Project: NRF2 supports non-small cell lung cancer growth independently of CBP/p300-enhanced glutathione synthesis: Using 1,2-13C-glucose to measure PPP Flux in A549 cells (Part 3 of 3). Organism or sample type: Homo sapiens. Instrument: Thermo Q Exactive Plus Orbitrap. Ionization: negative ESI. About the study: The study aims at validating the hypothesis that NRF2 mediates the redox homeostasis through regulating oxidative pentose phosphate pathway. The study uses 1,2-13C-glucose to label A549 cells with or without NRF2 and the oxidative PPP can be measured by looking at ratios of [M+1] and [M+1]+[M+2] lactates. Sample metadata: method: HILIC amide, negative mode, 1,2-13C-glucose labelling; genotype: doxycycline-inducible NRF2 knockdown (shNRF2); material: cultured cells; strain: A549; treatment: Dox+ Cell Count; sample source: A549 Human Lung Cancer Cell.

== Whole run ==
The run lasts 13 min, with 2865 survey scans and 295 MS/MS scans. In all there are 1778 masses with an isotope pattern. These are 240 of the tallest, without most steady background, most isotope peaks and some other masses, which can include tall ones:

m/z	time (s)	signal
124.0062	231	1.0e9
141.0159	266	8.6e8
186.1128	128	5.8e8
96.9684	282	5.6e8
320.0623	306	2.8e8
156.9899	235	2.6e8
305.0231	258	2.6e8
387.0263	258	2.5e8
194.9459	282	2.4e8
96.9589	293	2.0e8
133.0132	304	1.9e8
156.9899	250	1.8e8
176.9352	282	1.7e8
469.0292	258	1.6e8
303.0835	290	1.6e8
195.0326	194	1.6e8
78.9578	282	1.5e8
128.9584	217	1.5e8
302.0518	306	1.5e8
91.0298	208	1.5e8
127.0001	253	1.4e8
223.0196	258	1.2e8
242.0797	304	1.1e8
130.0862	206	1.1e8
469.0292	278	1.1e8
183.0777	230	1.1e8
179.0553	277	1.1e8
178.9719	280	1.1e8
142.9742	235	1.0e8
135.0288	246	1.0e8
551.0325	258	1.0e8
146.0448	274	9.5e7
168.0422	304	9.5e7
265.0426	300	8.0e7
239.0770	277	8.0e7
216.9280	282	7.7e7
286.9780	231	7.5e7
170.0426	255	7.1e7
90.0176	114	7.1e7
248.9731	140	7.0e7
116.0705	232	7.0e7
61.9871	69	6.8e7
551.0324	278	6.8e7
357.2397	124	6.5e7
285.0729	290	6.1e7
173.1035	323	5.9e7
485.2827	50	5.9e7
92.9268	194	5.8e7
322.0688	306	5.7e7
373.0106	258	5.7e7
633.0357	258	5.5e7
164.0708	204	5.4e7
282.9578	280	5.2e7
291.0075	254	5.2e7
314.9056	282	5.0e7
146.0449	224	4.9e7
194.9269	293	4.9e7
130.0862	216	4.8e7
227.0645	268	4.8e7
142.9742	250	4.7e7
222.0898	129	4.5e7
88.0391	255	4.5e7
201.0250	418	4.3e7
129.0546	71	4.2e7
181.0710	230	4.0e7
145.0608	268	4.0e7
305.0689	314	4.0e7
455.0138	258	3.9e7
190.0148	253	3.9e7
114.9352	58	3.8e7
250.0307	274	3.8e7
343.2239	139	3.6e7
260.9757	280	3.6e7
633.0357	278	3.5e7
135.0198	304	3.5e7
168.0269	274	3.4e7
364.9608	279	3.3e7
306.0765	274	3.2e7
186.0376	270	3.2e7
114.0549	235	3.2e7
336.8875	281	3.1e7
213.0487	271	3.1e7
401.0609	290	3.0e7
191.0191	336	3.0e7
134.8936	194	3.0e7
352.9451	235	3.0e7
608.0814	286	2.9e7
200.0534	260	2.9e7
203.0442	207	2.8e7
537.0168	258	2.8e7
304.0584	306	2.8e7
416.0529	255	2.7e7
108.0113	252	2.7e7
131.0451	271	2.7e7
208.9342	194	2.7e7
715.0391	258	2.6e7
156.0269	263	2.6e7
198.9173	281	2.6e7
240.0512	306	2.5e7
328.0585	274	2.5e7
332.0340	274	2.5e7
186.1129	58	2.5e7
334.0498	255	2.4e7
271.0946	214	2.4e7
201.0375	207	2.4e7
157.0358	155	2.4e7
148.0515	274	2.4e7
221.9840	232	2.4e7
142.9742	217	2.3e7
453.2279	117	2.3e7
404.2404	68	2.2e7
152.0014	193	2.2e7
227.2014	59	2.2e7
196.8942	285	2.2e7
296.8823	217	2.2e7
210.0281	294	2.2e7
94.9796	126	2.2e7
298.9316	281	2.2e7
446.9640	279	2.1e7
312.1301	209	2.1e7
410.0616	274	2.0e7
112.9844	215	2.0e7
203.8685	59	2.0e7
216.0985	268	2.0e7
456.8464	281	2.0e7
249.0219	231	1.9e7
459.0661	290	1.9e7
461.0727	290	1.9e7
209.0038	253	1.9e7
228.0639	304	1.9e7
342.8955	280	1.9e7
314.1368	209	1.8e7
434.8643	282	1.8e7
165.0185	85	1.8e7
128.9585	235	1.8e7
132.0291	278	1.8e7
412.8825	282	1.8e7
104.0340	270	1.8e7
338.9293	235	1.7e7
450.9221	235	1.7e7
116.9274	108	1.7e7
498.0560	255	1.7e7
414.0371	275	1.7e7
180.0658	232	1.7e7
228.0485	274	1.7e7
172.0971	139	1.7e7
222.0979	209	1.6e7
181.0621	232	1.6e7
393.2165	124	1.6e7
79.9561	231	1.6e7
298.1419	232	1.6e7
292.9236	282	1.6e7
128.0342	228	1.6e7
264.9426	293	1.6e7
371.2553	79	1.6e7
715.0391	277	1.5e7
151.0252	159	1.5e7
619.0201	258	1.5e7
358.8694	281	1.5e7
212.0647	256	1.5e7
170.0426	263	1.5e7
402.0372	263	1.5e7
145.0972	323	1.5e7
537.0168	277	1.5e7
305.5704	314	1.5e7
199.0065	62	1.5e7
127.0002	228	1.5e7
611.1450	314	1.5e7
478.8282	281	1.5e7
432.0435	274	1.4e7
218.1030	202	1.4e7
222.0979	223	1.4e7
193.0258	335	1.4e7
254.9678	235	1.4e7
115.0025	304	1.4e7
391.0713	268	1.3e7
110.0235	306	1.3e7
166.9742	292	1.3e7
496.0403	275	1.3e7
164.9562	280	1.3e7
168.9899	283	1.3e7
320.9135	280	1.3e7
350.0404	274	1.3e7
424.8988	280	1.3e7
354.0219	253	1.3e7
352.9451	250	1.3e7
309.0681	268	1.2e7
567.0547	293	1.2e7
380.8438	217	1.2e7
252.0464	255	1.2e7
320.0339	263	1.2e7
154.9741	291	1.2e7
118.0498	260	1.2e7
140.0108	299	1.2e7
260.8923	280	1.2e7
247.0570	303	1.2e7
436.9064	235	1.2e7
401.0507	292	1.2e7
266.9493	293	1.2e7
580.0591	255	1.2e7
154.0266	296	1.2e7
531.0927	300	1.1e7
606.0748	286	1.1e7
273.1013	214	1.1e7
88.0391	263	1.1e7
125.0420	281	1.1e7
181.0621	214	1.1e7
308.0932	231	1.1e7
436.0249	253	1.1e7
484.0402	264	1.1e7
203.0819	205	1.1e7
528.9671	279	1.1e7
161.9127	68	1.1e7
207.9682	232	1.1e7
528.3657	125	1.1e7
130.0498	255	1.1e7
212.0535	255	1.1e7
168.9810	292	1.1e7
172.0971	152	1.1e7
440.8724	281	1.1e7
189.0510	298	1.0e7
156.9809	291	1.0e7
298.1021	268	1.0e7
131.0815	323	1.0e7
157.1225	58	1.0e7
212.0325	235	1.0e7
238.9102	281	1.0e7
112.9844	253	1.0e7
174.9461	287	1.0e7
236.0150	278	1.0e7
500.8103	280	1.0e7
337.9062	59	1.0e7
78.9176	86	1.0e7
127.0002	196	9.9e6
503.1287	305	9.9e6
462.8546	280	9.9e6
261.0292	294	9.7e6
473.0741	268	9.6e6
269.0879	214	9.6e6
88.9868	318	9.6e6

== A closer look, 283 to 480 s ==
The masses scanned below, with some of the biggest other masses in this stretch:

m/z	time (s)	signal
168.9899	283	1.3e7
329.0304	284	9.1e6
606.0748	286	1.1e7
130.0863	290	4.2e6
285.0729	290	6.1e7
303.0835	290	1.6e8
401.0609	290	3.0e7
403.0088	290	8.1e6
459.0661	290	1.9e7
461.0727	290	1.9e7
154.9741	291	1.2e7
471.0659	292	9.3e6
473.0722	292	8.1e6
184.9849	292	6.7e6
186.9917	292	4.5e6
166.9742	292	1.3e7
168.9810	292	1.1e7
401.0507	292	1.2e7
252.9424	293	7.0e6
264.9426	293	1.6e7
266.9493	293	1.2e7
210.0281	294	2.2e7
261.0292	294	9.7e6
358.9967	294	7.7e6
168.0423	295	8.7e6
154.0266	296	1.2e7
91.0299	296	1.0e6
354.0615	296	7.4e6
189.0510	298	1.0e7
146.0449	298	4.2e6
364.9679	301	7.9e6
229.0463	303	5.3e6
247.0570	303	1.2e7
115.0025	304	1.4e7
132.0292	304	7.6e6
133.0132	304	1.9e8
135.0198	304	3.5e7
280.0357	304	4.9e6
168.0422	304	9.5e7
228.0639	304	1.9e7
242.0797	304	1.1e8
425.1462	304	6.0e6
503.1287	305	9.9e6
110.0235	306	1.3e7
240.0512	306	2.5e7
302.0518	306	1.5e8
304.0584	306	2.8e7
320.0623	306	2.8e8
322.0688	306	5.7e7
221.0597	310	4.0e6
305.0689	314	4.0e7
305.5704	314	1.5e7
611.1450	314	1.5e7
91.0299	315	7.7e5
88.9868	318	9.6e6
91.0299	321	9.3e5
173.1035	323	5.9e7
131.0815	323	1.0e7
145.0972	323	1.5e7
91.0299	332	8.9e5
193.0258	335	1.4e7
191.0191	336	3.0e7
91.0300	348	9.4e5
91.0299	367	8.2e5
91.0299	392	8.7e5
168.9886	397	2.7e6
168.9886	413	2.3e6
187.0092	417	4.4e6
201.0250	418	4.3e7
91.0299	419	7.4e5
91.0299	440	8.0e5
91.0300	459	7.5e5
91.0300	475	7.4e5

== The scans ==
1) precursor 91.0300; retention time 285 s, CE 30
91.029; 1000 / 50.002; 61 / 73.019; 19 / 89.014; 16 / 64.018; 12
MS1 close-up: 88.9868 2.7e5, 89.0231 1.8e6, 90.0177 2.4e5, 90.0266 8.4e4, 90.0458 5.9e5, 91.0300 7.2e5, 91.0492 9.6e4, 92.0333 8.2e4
Ion formula probably C5H3N2-.
Structure candidates for C5H4N2 [M-H]-, most likely first: Pyrrole-2-carbonitrile, N#Cc1ccc[nH]1, p=0.19; 1H-pyrrole-3-carbonitrile, N#Cc1cc[nH]c1, p=0.07; pent-2-enedinitrile, N#CC=CCC#N, p=0.04; other, p=0.70
Peak formulas, by exact mass: 50.002 = C3N- loss of C2H3N; 64.018 = C4H2N- loss of HCN; 91.029 = C5H3N2- (precursor)

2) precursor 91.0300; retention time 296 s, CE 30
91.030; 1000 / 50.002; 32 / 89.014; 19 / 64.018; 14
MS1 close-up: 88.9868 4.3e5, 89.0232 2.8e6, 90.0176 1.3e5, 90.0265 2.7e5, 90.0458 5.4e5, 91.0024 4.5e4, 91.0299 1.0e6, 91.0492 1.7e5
C5H3N2-; most likely C5H4N2 as [M-H]-. No structure assigned.
Peak formulas, by exact mass: 50.002 = C3N- loss of C2H3N; 64.018 = C4H2N- loss of HCN; 91.030 = C5H3N2- (precursor)

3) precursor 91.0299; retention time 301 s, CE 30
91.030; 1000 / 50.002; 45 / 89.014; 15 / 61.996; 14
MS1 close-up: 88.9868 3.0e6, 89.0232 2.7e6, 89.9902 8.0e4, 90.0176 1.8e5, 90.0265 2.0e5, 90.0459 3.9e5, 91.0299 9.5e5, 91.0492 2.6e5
C5H3N2-; most likely C5H4N2 as [M-H]-. No structure assigned. A better scan would help confirm this.
Peak formulas, by exact mass: 50.002 = C3N- loss of C2H3N; 91.030 = C5H3N2- (precursor)

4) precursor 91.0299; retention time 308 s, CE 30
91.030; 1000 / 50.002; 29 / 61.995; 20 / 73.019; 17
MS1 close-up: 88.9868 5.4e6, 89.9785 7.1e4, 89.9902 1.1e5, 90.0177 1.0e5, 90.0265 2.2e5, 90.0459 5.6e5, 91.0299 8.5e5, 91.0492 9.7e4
Ion formula probably C5H3N2-. A better scan would help confirm this.

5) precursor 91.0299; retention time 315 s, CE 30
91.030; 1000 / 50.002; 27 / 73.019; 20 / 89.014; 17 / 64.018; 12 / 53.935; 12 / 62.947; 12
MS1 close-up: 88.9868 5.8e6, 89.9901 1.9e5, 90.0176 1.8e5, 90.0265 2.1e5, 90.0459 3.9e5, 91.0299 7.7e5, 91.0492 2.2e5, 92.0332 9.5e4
The ion is C5H3N2-. A better scan would help confirm this.

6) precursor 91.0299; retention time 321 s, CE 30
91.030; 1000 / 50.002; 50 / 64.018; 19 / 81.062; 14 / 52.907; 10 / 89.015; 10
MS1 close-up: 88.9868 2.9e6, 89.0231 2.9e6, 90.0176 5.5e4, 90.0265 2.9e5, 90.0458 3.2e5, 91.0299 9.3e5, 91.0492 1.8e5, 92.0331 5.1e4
C5H3N2-; most likely C5H4N2 as [M-H]-. No structure assigned. A better scan would help confirm this.
Structure candidates for C5H4N2 [M-H]-, most likely first: Pyrrole-2-carbonitrile, N#Cc1ccc[nH]1, p=0.21; 1H-pyrrole-3-carbonitrile, N#Cc1cc[nH]c1, p=0.09; other, p=0.70
Peak formulas, by exact mass: 50.002 = C3N- loss of C2H3N; 64.018 = C4H2N- loss of HCN; 91.030 = C5H3N2- (precursor)

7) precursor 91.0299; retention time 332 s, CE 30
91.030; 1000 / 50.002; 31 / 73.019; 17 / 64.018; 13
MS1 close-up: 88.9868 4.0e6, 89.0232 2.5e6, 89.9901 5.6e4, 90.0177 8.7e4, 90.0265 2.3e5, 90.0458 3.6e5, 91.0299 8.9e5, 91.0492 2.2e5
C5H3N2-; most likely C5H4N2 as [M-H]-. No structure assigned. A better scan would help confirm this.
Structure candidates for C5H4N2 [M-H]-, most likely first: Pyrrole-2-carbonitrile, N#Cc1ccc[nH]1, p=0.31; 1H-pyrrole-3-carbonitrile, N#Cc1cc[nH]c1, p=0.05; pent-2-enedinitrile, N#CC=CCC#N, p=0.03; other, p=0.61
Peak formulas, by exact mass: 50.002 = C3N- loss of C2H3N; 64.018 = C4H2N- loss of HCN; 91.030 = C5H3N2- (precursor)

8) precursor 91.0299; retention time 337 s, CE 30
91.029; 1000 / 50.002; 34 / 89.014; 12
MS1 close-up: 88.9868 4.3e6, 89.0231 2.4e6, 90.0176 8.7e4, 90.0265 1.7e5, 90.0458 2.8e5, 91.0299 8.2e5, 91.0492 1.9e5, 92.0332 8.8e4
C5H3N2-; most likely C5H4N2 as [M-H]-. No structure assigned.
Structure candidates for C5H4N2 [M-H]-, most likely first: Pyrrole-2-carbonitrile, N#Cc1ccc[nH]1, p=0.23; 1H-pyrrole-3-carbonitrile, N#Cc1cc[nH]c1, p=0.08; other, p=0.69
Peak formulas, by exact mass: 50.002 = C3N- loss of C2H3N; 91.029 = C5H3N2- (precursor)

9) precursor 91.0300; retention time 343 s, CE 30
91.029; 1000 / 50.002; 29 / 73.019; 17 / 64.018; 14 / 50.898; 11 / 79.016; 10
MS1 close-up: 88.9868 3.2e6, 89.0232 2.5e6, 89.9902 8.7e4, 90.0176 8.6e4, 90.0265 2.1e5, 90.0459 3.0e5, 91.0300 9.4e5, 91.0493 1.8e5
C5H3N2-; most likely C5H4N2 as [M-H]-. No structure assigned. A better scan would help confirm this.
Structure candidates for C5H4N2 [M-H]-, most likely first: Pyrrole-2-carbonitrile, N#Cc1ccc[nH]1, p=0.31; 1H-pyrrole-3-carbonitrile, N#Cc1cc[nH]c1, p=0.05; pent-2-enedinitrile, N#CC=CCC#N, p=0.03; other, p=0.61
Peak formulas, by exact mass: 50.002 = C3N- loss of C2H3N; 64.018 = C4H2N- loss of HCN; 91.029 = C5H3N2- (precursor)

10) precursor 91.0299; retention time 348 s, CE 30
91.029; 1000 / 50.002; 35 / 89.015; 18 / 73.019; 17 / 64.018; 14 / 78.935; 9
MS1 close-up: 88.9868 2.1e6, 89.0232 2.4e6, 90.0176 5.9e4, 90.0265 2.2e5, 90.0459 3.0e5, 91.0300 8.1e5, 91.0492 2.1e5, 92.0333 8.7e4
Ion formula probably C5H3N2-.
Structure candidates for C5H4N2 [M-H]-, most likely first: Pyrrole-2-carbonitrile, N#Cc1ccc[nH]1, p=0.26; pent-2-enedinitrile, N#CC=CCC#N, p=0.06; 1H-pyrrole-3-carbonitrile, N#Cc1cc[nH]c1, p=0.05; other, p=0.63
Peak formulas, by exact mass: 50.002 = C3N- loss of C2H3N; 64.018 = C4H2N- loss of HCN; 91.029 = C5H3N2- (precursor)

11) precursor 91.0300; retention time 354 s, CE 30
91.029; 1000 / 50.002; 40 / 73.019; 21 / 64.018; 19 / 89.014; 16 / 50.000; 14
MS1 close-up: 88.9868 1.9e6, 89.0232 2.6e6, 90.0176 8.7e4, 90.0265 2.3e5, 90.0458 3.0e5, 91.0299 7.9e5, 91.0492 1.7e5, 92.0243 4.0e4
C5H3N2-; most likely C5H4N2 as [M-H]-. No structure assigned. A better scan would help confirm this.
Structure candidates for C5H4N2 [M-H]-, most likely first: Pyrrole-2-carbonitrile, N#Cc1ccc[nH]1, p=0.21; 1H-pyrrole-3-carbonitrile, N#Cc1cc[nH]c1, p=0.09; other, p=0.70
Peak formulas, by exact mass: 50.002 = C3N- loss of C2H3N; 64.018 = C4H2N- loss of HCN; 91.029 = C5H3N2- (precursor)

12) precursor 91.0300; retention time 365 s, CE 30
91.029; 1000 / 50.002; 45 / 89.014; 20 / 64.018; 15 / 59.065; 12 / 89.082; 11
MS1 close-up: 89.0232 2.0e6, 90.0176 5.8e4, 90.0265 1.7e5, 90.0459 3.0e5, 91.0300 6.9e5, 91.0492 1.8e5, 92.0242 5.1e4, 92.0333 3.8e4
Ion formula probably C5H3N2-.
Structure candidates for C5H4N2 [M-H]-, most likely first: Pyrrole-2-carbonitrile, N#Cc1ccc[nH]1, p=0.27; 1H-pyrrole-3-carbonitrile, N#Cc1cc[nH]c1, p=0.09; other, p=0.64
Peak formulas, by exact mass: 50.002 = C3N- loss of C2H3N; 64.018 = C4H2N- loss of HCN; 91.029 = C5H3N2- (precursor)

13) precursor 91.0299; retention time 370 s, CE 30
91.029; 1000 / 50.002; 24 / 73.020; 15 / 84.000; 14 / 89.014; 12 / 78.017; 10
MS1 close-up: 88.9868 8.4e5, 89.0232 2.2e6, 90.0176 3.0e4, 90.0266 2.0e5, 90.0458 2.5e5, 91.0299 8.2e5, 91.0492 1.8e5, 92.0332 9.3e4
Ion formula probably C5H3N2-. A better scan would help confirm this.

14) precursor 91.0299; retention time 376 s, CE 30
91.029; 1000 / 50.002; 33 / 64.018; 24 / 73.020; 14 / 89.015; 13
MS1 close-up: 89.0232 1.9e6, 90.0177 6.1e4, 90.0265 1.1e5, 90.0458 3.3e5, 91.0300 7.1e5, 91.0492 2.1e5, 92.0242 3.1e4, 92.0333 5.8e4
Ion formula probably C5H3N2-.
Structure candidates for C5H4N2 [M-H]-, most likely first: Pyrrole-2-carbonitrile, N#Cc1ccc[nH]1, p=0.26; pent-2-enedinitrile, N#CC=CCC#N, p=0.06; 1H-pyrrole-3-carbonitrile, N#Cc1cc[nH]c1, p=0.05; other, p=0.63
Peak formulas, by exact mass: 50.002 = C3N- loss of C2H3N; 64.018 = C4H2N- loss of HCN; 91.029 = C5H3N2- (precursor)

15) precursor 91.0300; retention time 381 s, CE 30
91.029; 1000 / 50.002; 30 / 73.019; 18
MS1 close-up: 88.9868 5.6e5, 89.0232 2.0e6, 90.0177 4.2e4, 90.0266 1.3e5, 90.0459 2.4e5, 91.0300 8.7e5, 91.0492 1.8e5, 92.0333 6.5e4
C5H3N2-; most likely C5H4N2 as [M-H]-. No structure assigned. A better scan would help confirm this.
Structure candidates for C5H4N2 [M-H]-, most likely first: Pyrrole-2-carbonitrile, N#Cc1ccc[nH]1, p=0.21; 1H-pyrrole-3-carbonitrile, N#Cc1cc[nH]c1, p=0.09; other, p=0.70
Peak formulas, by exact mass: 50.002 = C3N- loss of C2H3N; 91.029 = C5H3N2- (precursor)

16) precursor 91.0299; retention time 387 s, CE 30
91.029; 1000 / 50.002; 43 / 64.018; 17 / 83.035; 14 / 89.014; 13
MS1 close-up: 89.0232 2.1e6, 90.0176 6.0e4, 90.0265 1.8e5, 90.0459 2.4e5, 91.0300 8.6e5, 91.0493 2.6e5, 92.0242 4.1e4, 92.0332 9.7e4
C5H3N2-; most likely C5H4N2 as [M-H]-. No structure assigned.
Structure candidates for C5H4N2 [M-H]-, most likely first: Pyrrole-2-carbonitrile, N#Cc1ccc[nH]1, p=0.41; 1H-pyrrole-3-carbonitrile, N#Cc1cc[nH]c1, p=0.10; 5-azabicyclo[2.1.0]pent-1-ene-2-carbonitrile, N#CC1=C2NC2C1, p=0.04; other, p=0.45
Peak formulas, by exact mass: 50.002 = C3N- loss of C2H3N; 64.018 = C4H2N- loss of HCN; 91.029 = C5H3N2- (precursor)

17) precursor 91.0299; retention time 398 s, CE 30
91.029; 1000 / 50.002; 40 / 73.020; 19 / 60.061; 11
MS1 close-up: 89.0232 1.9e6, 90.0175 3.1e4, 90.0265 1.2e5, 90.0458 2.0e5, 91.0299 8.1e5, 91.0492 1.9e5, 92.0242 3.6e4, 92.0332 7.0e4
C5H3N2-; most likely C5H4N2 as [M-H]-. No structure assigned. A better scan would help confirm this.
Structure candidates for C5H4N2 [M-H]-, most likely first: Pyrrole-2-carbonitrile, N#Cc1ccc[nH]1, p=0.31; 1H-pyrrole-3-carbonitrile, N#Cc1cc[nH]c1, p=0.05; pent-2-enedinitrile, N#CC=CCC#N, p=0.03; other, p=0.61
Peak formulas, by exact mass: 50.002 = C3N- loss of C2H3N; 91.029 = C5H3N2- (precursor)

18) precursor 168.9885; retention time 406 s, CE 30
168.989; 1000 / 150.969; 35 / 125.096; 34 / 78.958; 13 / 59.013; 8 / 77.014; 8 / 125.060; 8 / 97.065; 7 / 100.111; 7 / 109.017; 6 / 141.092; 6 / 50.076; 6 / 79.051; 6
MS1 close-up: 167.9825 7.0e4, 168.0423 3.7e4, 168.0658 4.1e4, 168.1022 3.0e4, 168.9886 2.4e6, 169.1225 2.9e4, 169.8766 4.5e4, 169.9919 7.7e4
Reads as inorganic or metal-containing ion. A better scan would help confirm this.

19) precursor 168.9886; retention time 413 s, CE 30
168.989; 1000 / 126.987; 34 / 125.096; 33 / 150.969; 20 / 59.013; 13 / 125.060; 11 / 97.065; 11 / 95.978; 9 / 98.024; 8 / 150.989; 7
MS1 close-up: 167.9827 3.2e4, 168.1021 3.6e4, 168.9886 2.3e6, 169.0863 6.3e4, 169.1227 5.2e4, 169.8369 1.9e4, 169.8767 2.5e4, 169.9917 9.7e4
Reads as inorganic or metal-containing ion. A better scan would help confirm this.

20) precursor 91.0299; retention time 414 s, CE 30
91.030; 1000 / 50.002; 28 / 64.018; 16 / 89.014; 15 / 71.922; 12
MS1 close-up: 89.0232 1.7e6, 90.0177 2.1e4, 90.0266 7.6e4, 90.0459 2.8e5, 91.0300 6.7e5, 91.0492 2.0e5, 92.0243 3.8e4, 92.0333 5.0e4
Ion formula probably C5H3N2-.
Structure candidates for C5H4N2 [M-H]-, most likely first: Pyrrole-2-carbonitrile, N#Cc1ccc[nH]1, p=0.27; 1H-pyrrole-3-carbonitrile, N#Cc1cc[nH]c1, p=0.10; other, p=0.63
Peak formulas, by exact mass: 50.002 = C3N- loss of C2H3N; 64.018 = C4H2N- loss of HCN; 91.030 = C5H3N2- (precursor)

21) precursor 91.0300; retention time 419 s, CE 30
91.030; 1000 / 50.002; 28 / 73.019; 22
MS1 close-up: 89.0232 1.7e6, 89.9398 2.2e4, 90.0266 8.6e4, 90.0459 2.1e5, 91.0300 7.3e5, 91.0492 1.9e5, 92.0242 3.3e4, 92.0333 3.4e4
C5H3N2-; most likely C5H4N2 as [M-H]-. No structure assigned. A better scan would help confirm this.
Structure candidates for C5H4N2 [M-H]-, most likely first: Pyrrole-2-carbonitrile, N#Cc1ccc[nH]1, p=0.21; 1H-pyrrole-3-carbonitrile, N#Cc1cc[nH]c1, p=0.09; other, p=0.70
Peak formulas, by exact mass: 50.002 = C3N- loss of C2H3N; 91.030 = C5H3N2- (precursor)

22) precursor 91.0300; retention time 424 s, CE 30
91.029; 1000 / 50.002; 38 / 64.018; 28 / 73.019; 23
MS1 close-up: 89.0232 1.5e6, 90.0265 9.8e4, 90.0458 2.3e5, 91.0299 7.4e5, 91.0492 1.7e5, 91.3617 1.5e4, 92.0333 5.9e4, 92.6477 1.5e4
C5H3N2-; most likely C5H4N2 as [M-H]-. No structure assigned. A better scan would help confirm this.
Structure candidates for C5H4N2 [M-H]-, most likely first: Pyrrole-2-carbonitrile, N#Cc1ccc[nH]1, p=0.26; 1H-pyrrole-3-carbonitrile, N#Cc1cc[nH]c1, p=0.04; other, p=0.70
Peak formulas, by exact mass: 50.002 = C3N- loss of C2H3N; 64.018 = C4H2N- loss of HCN; 91.029 = C5H3N2- (precursor)

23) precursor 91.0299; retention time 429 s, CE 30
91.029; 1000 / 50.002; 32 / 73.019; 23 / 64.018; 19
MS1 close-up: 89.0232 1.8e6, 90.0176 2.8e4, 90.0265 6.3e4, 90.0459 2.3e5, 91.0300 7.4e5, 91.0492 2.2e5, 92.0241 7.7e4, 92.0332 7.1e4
C5H3N2-; most likely C5H4N2 as [M-H]-. No structure assigned. A better scan would help confirm this.
Structure candidates for C5H4N2 [M-H]-, most likely first: Pyrrole-2-carbonitrile, N#Cc1ccc[nH]1, p=0.31; 1H-pyrrole-3-carbonitrile, N#Cc1cc[nH]c1, p=0.05; pent-2-enedinitrile, N#CC=CCC#N, p=0.03; other, p=0.61
Peak formulas, by exact mass: 50.002 = C3N- loss of C2H3N; 64.018 = C4H2N- loss of HCN; 91.029 = C5H3N2- (precursor)

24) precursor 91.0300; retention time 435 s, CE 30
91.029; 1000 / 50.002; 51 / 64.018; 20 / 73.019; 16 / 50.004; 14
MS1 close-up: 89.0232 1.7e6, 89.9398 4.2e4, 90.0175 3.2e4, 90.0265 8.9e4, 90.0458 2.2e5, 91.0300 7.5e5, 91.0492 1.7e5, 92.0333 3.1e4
C5H3N2-; most likely C5H4N2 as [M-H]-. No structure assigned. A better scan would help confirm this.
Structure candidates for C5H4N2 [M-H]-, most likely first: Pyrrole-2-carbonitrile, N#Cc1ccc[nH]1, p=0.31; 1H-pyrrole-3-carbonitrile, N#Cc1cc[nH]c1, p=0.05; pent-2-enedinitrile, N#CC=CCC#N, p=0.03; other, p=0.61
Peak formulas, by exact mass: 50.002 = C3N- loss of C2H3N; 50.004 = C3N- loss of C2H3N; 64.018 = C4H2N- loss of HCN; 91.029 = C5H3N2- (precursor)

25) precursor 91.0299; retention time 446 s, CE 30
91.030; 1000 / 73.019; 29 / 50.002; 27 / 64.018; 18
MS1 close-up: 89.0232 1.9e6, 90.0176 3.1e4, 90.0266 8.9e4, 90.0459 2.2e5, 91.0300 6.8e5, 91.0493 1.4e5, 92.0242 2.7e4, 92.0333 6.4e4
C5H3N2-; most likely C5H4N2 as [M-H]-. No structure assigned. A better scan would help confirm this.
Structure candidates for C5H4N2 [M-H]-, most likely first: Pyrrole-2-carbonitrile, N#Cc1ccc[nH]1, p=0.31; 1H-pyrrole-3-carbonitrile, N#Cc1cc[nH]c1, p=0.05; pent-2-enedinitrile, N#CC=CCC#N, p=0.03; other, p=0.61
Peak formulas, by exact mass: 50.002 = C3N- loss of C2H3N; 64.018 = C4H2N- loss of HCN; 91.030 = C5H3N2- (precursor)

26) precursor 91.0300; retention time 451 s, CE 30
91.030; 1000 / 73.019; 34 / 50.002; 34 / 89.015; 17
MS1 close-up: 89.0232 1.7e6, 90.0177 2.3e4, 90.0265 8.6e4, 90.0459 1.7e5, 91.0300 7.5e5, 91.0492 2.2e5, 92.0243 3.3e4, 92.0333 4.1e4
The ion is C5H3N2-. A better scan would help confirm this.

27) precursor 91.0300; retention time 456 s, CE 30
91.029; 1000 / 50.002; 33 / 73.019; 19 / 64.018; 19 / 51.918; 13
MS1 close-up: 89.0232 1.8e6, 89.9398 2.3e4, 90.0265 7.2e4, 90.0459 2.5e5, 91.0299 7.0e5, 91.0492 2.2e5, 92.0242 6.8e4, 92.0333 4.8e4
C5H3N2-; most likely C5H4N2 as [M-H]-. No structure assigned. A better scan would help confirm this.
Structure candidates for C5H4N2 [M-H]-, most likely first: Pyrrole-2-carbonitrile, N#Cc1ccc[nH]1, p=0.31; 1H-pyrrole-3-carbonitrile, N#Cc1cc[nH]c1, p=0.05; pent-2-enedinitrile, N#CC=CCC#N, p=0.03; other, p=0.61
Peak formulas, by exact mass: 50.002 = C3N- loss of C2H3N; 64.018 = C4H2N- loss of HCN; 91.029 = C5H3N2- (precursor)

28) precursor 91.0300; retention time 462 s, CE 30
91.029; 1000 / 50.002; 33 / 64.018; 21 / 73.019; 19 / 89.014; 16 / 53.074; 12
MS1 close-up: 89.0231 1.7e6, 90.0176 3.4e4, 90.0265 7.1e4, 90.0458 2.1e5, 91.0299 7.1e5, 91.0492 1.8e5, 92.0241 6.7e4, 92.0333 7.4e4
C5H3N2-; most likely C5H4N2 as [M-H]-. No structure assigned. A better scan would help confirm this.
Structure candidates for C5H4N2 [M-H]-, most likely first: Pyrrole-2-carbonitrile, N#Cc1ccc[nH]1, p=0.21; 1H-pyrrole-3-carbonitrile, N#Cc1cc[nH]c1, p=0.09; other, p=0.70
Peak formulas, by exact mass: 50.002 = C3N- loss of C2H3N; 64.018 = C4H2N- loss of HCN; 91.029 = C5H3N2- (precursor)

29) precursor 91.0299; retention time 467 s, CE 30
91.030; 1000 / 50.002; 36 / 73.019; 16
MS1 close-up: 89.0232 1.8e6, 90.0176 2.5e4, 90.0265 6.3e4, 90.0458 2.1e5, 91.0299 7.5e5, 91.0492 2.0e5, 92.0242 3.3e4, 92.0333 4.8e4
C5H3N2-; most likely C5H4N2 as [M-H]-. No structure assigned. A better scan would help confirm this.
Structure candidates for C5H4N2 [M-H]-, most likely first: Pyrrole-2-carbonitrile, N#Cc1ccc[nH]1, p=0.31; 1H-pyrrole-3-carbonitrile, N#Cc1cc[nH]c1, p=0.05; pent-2-enedinitrile, N#CC=CCC#N, p=0.03; other, p=0.61
Peak formulas, by exact mass: 50.002 = C3N- loss of C2H3N; 91.030 = C5H3N2- (precursor)

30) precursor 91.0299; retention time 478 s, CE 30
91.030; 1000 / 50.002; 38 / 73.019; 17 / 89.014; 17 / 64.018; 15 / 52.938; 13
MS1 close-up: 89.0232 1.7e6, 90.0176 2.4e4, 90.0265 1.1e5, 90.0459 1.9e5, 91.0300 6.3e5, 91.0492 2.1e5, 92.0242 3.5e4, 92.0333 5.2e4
Ion formula probably C5H3N2-. A better scan would help confirm this.
Structure candidates for C5H4N2 [M-H]-, most likely first: Pyrrole-2-carbonitrile, N#Cc1ccc[nH]1, p=0.19; 1H-pyrrole-3-carbonitrile, N#Cc1cc[nH]c1, p=0.07; other, p=0.74
Peak formulas, by exact mass: 50.002 = C3N- loss of C2H3N; 64.018 = C4H2N- loss of HCN; 91.030 = C5H3N2- (precursor)

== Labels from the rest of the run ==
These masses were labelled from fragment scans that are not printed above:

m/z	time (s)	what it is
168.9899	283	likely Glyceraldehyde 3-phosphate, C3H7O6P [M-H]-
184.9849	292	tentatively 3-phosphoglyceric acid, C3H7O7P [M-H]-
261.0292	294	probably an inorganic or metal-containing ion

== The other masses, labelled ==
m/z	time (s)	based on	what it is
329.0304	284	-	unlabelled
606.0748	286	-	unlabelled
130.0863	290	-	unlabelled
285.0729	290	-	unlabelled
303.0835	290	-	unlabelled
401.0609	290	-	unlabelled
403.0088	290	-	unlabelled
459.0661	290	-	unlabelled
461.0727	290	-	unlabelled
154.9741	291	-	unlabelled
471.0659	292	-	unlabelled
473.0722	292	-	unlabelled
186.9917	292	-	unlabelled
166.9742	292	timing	probably [M-H-H2O]- of the molecule that gives 184.9849 (tentatively 3-phosphoglyceric acid)
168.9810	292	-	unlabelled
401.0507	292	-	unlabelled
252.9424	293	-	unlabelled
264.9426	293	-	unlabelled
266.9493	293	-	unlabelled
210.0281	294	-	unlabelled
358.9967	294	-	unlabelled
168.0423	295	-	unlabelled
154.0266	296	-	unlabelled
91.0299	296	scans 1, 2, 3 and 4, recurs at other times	probably C5H4N2 [M-H]- (perhaps background, or a peak's tail)
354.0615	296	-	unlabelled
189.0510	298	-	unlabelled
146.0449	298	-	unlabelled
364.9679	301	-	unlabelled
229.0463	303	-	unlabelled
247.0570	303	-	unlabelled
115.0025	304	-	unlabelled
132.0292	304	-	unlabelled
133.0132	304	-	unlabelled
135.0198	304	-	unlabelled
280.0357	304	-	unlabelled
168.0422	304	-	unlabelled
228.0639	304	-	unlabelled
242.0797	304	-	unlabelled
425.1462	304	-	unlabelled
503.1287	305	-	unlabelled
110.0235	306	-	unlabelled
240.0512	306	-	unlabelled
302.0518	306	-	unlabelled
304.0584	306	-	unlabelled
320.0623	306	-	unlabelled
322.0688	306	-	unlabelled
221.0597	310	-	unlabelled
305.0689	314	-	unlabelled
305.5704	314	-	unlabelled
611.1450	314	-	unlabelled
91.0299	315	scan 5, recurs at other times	probably C5H3N2- (perhaps background, or a peak's tail)
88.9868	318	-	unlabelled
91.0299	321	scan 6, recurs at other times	probably C5H4N2 [M-H]- (perhaps background, or a peak's tail)
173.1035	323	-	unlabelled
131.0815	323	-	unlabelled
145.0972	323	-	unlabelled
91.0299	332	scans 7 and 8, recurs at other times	probably C5H4N2 [M-H]- (perhaps background, or a peak's tail)
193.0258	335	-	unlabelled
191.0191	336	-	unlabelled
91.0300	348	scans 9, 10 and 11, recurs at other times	probably C5H4N2 [M-H]- (perhaps background, or a peak's tail)
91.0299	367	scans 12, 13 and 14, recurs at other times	tentatively C5H3N2- (perhaps background, or a peak's tail)
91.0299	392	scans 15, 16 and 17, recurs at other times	probably C5H4N2 [M-H]- (perhaps background, or a peak's tail)
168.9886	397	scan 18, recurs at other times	probably an inorganic or metal-containing ion (perhaps background, or a peak's tail)
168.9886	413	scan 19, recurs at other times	probably an inorganic or metal-containing ion (perhaps background, or a peak's tail)
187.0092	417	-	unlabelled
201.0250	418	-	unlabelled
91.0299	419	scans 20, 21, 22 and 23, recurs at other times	probably C5H4N2 [M-H]- (perhaps background, or a peak's tail)
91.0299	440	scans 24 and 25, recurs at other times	probably C5H4N2 [M-H]- (perhaps background, or a peak's tail)
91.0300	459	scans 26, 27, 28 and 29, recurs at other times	probably C5H4N2 [M-H]- (perhaps background, or a peak's tail)
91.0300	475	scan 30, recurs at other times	tentatively C5H3N2- (perhaps background, or a peak's tail)

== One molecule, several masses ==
- At 292 s, 2 masses probably come from one molecule, tentatively 3-phosphoglyceric acid (C3H7O7P): 184.9849 [M-H]- and 166.9742 [M-H-H2O]-.